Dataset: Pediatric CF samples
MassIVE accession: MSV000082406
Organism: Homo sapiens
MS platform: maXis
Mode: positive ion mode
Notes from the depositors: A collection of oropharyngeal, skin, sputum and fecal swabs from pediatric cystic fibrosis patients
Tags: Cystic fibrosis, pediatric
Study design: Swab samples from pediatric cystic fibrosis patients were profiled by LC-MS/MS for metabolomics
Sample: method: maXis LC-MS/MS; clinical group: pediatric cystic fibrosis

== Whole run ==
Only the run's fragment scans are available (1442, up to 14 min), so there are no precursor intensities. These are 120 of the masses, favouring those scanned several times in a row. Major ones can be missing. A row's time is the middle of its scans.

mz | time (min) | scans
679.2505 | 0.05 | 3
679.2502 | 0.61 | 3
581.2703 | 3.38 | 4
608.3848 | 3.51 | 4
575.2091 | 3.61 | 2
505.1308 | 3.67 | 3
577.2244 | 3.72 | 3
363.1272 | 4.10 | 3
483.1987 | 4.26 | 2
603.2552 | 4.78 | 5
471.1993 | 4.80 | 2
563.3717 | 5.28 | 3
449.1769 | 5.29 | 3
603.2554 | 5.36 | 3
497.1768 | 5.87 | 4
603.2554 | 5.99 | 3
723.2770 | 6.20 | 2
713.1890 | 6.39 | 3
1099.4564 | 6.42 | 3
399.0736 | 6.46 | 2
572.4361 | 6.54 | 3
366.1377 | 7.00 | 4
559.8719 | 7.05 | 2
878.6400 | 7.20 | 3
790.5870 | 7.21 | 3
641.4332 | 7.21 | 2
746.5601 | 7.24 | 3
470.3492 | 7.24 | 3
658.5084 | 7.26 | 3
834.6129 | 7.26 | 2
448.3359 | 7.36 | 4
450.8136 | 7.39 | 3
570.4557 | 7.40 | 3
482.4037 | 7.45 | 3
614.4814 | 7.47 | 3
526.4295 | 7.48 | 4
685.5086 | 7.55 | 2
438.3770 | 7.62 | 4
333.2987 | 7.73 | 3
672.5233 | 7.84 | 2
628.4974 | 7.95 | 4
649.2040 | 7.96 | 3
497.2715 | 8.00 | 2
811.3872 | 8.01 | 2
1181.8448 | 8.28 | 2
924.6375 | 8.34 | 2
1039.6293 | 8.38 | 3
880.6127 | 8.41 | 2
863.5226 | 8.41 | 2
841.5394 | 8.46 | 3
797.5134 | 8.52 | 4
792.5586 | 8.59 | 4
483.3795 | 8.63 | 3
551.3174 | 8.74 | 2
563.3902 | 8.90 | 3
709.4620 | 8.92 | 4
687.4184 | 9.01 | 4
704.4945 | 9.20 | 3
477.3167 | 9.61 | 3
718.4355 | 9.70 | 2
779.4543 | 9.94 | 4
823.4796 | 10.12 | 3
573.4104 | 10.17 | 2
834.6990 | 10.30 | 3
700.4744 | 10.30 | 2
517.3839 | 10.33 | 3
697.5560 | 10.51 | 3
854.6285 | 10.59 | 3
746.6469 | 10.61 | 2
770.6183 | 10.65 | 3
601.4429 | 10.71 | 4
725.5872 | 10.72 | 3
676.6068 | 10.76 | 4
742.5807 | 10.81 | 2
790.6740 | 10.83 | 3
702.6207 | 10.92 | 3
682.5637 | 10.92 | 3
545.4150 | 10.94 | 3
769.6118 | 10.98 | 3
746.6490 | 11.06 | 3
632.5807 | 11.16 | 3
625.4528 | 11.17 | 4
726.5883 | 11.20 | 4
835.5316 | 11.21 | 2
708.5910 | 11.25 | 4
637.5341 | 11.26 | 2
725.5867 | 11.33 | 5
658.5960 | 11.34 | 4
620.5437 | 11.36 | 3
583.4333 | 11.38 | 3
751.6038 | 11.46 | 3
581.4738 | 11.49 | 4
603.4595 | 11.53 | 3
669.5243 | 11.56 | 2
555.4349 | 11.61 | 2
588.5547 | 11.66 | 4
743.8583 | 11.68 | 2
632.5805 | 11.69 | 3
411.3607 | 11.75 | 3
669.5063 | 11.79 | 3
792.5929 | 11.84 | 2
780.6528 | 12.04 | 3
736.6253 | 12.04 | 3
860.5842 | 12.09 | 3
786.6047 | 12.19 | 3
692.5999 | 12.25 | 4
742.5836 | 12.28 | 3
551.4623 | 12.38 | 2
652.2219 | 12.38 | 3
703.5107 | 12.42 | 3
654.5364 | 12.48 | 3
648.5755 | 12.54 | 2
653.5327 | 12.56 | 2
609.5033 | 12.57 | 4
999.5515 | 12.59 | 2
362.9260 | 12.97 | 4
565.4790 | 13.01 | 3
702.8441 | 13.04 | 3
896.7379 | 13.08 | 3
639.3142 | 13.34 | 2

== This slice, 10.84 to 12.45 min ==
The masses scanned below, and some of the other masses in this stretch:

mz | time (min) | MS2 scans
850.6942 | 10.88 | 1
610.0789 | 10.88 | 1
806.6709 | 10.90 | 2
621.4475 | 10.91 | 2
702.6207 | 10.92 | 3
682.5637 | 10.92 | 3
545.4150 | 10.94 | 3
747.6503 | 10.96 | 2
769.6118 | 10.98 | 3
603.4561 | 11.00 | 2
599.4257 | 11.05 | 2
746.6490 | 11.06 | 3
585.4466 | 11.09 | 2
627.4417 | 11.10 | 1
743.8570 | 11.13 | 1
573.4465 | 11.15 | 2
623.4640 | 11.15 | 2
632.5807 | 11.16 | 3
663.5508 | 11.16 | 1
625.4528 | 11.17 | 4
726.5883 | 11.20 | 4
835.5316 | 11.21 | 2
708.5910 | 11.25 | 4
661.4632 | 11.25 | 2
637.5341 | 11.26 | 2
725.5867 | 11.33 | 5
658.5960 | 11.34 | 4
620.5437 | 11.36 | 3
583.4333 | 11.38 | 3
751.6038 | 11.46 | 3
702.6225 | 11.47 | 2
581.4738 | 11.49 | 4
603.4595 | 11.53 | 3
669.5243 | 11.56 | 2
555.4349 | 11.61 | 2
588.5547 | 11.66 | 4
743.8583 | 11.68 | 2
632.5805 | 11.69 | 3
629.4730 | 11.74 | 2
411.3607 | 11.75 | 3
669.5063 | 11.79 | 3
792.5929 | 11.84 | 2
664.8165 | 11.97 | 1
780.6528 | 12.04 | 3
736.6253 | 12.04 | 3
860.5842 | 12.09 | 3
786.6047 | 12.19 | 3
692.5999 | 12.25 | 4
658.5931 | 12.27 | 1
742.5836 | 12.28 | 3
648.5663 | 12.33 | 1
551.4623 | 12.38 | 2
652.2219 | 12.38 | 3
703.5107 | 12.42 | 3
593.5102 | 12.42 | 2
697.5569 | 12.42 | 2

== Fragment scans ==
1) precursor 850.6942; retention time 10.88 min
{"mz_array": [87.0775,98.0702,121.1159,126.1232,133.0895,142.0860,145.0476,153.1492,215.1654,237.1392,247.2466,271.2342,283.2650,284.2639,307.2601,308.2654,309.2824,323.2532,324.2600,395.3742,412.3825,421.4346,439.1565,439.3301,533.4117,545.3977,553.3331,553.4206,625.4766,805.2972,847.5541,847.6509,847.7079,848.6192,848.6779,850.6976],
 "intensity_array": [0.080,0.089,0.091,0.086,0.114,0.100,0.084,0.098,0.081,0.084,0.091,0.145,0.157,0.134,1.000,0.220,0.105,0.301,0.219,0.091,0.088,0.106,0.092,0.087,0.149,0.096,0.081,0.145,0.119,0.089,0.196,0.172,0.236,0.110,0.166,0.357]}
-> Low-mass fragments fit 142.0860 C7H12NO2+, 98.0702 C4H8N3+.

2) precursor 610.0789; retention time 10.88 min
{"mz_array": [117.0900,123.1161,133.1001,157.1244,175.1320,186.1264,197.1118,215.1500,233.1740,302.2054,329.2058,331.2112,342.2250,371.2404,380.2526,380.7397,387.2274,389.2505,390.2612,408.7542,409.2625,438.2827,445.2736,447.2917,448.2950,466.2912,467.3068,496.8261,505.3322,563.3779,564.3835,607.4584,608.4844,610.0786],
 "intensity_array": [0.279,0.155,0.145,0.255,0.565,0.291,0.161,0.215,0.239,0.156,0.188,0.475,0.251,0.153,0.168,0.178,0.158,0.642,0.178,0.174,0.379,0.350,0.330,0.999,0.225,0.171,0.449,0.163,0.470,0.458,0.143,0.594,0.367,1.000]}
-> Low-mass fragments fit 133.1001 C10H13+, 123.1161 C9H15+.

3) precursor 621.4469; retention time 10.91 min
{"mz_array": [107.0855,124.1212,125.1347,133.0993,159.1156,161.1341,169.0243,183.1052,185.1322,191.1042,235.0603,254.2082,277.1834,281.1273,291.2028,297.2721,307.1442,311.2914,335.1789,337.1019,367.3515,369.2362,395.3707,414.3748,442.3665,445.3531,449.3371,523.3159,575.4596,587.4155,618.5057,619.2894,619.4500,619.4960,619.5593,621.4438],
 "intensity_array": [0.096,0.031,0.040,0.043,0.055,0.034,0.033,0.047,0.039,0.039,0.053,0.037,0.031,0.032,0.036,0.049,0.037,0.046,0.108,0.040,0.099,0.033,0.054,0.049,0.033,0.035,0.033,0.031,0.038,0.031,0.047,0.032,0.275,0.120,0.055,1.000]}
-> Tentative composition C38H62NaO5+. Another ion of the same compound would help confirm this.

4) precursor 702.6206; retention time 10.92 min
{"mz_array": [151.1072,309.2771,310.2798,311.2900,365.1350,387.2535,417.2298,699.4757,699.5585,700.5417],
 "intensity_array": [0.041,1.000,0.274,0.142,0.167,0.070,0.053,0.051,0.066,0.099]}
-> Tentative composition C41H84NO7+. Estimated probability 0.55.

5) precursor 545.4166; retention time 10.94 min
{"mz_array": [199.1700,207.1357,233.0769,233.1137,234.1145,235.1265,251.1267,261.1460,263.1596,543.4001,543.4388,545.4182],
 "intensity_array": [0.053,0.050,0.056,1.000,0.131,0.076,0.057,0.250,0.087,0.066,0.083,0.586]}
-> Ion C32H58NaO5+, likely [M+Na]+ of C32H58O5; structure open. A better scan would help confirm this. Estimated probability 0.79.

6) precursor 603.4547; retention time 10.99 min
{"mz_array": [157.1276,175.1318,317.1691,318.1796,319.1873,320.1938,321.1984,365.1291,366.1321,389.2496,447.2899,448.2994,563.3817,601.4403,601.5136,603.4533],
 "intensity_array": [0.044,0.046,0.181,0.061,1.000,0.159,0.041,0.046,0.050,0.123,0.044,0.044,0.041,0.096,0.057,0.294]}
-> Assigned product ions: 319.1873 C17H28NaO4+, 175.1318 C9H19O3+. Tentative composition C35H64NaO6+. Estimated probability 0.60.
Possible structures for C35H64O6 [M+Na]+ (probability):
- Giganin, CCCCCCCCCCCCCCC(O)C(O)CCC=CCCC(O)CCCCCC(O)CC1=CC(C)OC1=O 10%
- Murisolin, CCCCCCCCCCCCC(O)C1CCC(C(O)CCCCCCCCCCC(O)CC2=CC(C)OC2=O)O1 5%
- CCCCCCCCCCCCCCC(O)C1CC(O)C(CCCCCCCCCC(O)CC2=CC(C)OC2=O)O1 4%
- Corossoline, CCCCCCCCCCCCC(O)C1CCC(C(O)CCCCC(O)CCCCCCCC2=CC(C)OC2=O)O1 4%
- Longifolicin, CCCCCCCCCCCCCCC(O)C1CCC(C(O)CCC(O)CCCCCCCC2=CC(C)OC2=O)O1 3%
- other 74%

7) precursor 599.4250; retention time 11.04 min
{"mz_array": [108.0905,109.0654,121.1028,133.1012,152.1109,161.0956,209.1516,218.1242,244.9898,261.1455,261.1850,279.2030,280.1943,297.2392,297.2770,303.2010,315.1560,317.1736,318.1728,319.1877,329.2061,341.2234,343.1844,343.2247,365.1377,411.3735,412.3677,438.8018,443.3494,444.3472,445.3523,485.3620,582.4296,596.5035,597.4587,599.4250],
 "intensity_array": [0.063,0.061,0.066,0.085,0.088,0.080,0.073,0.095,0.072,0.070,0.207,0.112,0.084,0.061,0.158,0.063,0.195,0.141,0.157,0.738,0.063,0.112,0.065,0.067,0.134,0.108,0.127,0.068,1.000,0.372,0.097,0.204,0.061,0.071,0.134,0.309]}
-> Low-mass fragments fit 133.1012 C10H13+.

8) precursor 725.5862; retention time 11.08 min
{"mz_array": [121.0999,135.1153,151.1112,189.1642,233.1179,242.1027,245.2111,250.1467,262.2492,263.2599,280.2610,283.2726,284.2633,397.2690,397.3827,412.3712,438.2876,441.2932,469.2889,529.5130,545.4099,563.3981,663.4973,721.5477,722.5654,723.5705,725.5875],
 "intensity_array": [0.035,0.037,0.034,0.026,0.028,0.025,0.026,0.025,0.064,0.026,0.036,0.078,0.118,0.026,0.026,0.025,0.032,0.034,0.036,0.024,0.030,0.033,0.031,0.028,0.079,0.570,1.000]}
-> Tentative composition C41H82NaO8+. Another ion of the same compound would help confirm this.

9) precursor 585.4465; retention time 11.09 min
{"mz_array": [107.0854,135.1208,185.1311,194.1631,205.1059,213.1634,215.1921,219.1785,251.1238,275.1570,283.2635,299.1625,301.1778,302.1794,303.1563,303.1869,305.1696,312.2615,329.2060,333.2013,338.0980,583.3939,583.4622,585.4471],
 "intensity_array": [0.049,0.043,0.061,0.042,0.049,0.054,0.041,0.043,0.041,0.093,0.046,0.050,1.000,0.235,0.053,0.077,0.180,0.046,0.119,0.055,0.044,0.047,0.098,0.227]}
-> Tentative composition C37H61O5+. A better scan would help confirm this. Estimated probability 0.73.
Possible structures for C37H60O5 [M+H]+ (probability):
- Hericene C, CCCCCCCCCCCCCCCCCC(=O)OCc1cc(OC)c(CC=C(C)CCC=C(C)C)c(O)c1C=O 24%
- other 76%

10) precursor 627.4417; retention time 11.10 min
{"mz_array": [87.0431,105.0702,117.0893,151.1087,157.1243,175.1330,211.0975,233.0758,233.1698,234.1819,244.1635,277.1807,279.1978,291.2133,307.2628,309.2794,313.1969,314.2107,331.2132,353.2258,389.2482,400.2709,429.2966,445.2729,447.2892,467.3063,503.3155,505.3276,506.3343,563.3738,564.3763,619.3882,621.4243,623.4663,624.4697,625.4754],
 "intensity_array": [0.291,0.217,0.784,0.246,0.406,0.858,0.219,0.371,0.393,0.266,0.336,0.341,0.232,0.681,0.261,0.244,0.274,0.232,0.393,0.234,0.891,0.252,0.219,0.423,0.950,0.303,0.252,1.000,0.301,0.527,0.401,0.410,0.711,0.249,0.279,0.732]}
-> Low-mass fragments fit 105.0702 C8H9+, 87.0431 C4H7O2+.

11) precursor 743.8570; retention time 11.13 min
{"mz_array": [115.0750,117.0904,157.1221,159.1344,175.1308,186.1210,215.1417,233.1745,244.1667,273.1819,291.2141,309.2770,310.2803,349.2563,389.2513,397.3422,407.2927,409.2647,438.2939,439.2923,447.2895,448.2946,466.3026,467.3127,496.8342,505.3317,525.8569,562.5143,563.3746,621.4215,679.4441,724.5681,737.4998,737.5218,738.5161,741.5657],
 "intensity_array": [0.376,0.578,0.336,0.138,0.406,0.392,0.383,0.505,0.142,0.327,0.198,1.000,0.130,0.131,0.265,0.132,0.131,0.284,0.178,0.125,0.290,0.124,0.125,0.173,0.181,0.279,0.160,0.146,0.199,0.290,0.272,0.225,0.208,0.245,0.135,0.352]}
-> Low-mass fragments fit 157.1221 C9H17O2+, 115.0750 C6H11O2+.

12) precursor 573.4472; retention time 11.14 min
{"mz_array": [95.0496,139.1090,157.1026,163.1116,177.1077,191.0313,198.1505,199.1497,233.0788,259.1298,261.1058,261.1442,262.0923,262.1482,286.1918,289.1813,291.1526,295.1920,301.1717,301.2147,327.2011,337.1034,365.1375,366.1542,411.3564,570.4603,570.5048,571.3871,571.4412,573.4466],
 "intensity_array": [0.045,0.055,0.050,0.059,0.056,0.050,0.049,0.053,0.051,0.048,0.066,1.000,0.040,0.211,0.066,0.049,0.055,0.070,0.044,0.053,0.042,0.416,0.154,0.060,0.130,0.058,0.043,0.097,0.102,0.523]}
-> Composition C36H61O5+; not identified further. A better scan would help confirm this. Much of the strong signal is not assigned to this ion.

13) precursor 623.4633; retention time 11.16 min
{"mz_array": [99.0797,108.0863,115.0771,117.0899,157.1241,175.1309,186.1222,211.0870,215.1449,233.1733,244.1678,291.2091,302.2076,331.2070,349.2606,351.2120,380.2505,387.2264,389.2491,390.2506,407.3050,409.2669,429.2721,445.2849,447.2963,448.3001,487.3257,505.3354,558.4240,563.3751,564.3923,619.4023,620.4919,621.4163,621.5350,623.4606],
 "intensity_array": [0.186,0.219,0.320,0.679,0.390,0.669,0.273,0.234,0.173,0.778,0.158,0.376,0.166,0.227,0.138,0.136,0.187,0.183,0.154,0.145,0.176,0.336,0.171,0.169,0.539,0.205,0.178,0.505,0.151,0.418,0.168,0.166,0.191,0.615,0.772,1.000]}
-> Tentative composition C38H64NaO5+. Another ion of the same compound would help confirm this. Much of the strong signal is not assigned to this ion.

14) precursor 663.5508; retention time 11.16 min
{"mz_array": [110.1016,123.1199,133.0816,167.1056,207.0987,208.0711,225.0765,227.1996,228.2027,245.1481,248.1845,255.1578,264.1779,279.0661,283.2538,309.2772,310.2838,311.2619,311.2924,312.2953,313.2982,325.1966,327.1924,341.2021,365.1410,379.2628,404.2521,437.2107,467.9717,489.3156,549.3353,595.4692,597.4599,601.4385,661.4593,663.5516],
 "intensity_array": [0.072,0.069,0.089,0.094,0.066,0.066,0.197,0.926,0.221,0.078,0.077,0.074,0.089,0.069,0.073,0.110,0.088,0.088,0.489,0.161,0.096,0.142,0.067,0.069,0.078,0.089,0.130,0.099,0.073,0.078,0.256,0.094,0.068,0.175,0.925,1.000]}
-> Tentative composition C41H75O6+. A better scan would help confirm this.

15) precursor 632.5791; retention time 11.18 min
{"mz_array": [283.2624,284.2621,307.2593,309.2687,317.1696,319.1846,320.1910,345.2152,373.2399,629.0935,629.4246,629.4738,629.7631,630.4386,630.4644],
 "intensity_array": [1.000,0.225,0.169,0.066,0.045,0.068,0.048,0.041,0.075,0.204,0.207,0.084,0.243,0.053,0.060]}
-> Tentative composition C37H78NO6+. Much of the strong signal is not assigned to this ion.

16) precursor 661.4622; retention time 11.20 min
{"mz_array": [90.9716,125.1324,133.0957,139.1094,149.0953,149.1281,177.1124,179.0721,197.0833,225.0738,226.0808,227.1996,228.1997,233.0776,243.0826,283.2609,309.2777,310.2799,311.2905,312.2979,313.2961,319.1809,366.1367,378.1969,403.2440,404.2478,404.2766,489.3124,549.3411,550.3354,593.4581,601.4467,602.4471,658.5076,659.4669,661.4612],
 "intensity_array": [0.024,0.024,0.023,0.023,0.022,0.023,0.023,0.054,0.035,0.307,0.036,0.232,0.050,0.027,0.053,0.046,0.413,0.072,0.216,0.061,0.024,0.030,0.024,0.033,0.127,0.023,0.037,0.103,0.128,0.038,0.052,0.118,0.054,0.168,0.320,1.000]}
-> Low-mass fragments fit 149.1281 C6H17N2O2+, 125.1324 C9H17+.

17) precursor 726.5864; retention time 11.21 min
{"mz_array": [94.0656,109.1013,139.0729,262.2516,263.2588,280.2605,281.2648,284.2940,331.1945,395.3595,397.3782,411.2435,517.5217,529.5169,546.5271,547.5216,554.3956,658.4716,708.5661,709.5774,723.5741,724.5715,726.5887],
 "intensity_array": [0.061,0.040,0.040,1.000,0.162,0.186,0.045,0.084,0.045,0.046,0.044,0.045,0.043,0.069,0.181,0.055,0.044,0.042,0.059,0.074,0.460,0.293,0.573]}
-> Ion C42H80NO8+, likely [M+H]+ of C42H79NO8; structure open. Estimated probability 0.93. Likely class: Sphingolipids.

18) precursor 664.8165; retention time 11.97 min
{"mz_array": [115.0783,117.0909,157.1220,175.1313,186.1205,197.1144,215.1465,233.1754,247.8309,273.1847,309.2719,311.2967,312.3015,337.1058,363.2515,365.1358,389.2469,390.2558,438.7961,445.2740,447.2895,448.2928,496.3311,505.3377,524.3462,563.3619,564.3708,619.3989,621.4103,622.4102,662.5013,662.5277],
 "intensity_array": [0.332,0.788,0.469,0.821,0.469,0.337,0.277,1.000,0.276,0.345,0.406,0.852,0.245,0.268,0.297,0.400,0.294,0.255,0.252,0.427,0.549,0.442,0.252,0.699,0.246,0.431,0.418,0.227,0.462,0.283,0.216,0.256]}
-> Low-mass fragments fit 157.1220 C9H17O2+, 117.0909 C6H13O2+.

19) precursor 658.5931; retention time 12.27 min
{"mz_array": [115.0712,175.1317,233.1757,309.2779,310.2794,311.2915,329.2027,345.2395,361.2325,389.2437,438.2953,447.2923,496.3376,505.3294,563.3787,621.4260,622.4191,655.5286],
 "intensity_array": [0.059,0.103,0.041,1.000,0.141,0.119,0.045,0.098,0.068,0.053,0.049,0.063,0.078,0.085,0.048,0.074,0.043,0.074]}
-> Ranked ion formulas (unconfirmed): C39H80NO6+, score 0.09.

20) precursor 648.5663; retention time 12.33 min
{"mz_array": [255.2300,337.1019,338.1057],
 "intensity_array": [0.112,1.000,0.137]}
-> Ranked ion formulas (unconfirmed): C37H79NO5P+, score 0.13.

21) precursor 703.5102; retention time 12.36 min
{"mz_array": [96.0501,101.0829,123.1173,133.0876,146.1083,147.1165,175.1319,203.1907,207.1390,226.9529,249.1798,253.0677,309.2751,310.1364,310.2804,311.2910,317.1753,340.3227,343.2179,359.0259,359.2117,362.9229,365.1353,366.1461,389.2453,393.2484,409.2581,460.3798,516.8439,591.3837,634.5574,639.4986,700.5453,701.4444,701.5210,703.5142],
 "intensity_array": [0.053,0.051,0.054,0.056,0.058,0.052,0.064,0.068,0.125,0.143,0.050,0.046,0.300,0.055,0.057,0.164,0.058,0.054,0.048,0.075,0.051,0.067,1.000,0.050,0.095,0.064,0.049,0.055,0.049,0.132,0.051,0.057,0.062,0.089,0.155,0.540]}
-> Low-mass fragments fit 147.1165 C11H15+, 123.1173 C9H15+.

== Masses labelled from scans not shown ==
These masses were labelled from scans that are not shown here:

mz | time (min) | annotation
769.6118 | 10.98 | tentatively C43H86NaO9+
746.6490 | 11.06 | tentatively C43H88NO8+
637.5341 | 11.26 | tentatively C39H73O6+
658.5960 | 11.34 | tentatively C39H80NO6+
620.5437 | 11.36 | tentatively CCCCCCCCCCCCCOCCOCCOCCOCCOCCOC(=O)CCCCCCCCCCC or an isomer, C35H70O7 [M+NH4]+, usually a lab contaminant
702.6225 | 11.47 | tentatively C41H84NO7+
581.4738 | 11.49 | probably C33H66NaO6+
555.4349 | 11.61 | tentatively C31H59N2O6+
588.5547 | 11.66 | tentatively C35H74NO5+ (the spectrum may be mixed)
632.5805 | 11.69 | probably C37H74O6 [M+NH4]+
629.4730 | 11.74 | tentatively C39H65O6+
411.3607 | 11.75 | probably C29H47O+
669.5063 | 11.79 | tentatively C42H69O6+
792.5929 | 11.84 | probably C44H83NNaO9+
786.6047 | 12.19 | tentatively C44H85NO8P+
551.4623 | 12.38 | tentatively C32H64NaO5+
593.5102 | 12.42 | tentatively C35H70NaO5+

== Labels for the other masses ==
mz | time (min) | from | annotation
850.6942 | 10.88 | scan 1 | unknown
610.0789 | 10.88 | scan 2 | unknown
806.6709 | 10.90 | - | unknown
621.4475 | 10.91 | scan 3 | tentatively C38H62NaO5+
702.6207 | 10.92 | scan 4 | tentatively C41H84NO7+
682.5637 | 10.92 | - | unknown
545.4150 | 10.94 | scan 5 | probably C32H58O5 [M+Na]+
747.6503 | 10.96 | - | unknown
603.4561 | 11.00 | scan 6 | tentatively C35H64NaO6+
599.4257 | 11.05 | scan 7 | unknown
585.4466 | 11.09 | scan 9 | tentatively C37H61O5+
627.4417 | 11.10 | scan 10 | unknown
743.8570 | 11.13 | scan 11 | unknown
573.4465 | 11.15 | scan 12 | probably C36H61O5+ (the spectrum may be mixed)
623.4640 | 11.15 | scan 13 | tentatively C38H64NaO5+ (the spectrum may be mixed)
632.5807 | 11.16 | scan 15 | tentatively C37H78NO6+ (the spectrum may be mixed)
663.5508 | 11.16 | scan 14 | tentatively C41H75O6+
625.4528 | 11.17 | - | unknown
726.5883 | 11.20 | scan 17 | probably C42H79NO8 [M+H]+
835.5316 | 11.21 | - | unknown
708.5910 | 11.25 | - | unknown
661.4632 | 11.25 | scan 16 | unknown
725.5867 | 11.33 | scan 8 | tentatively C41H82NaO8+
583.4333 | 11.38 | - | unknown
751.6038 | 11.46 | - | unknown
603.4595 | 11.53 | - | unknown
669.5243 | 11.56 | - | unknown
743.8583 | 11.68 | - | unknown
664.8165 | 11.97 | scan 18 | unknown
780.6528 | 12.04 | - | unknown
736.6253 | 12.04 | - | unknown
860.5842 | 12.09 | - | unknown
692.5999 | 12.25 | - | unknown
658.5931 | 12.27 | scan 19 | unknown
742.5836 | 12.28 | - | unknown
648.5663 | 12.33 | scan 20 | unknown
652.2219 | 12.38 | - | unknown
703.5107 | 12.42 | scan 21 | unknown
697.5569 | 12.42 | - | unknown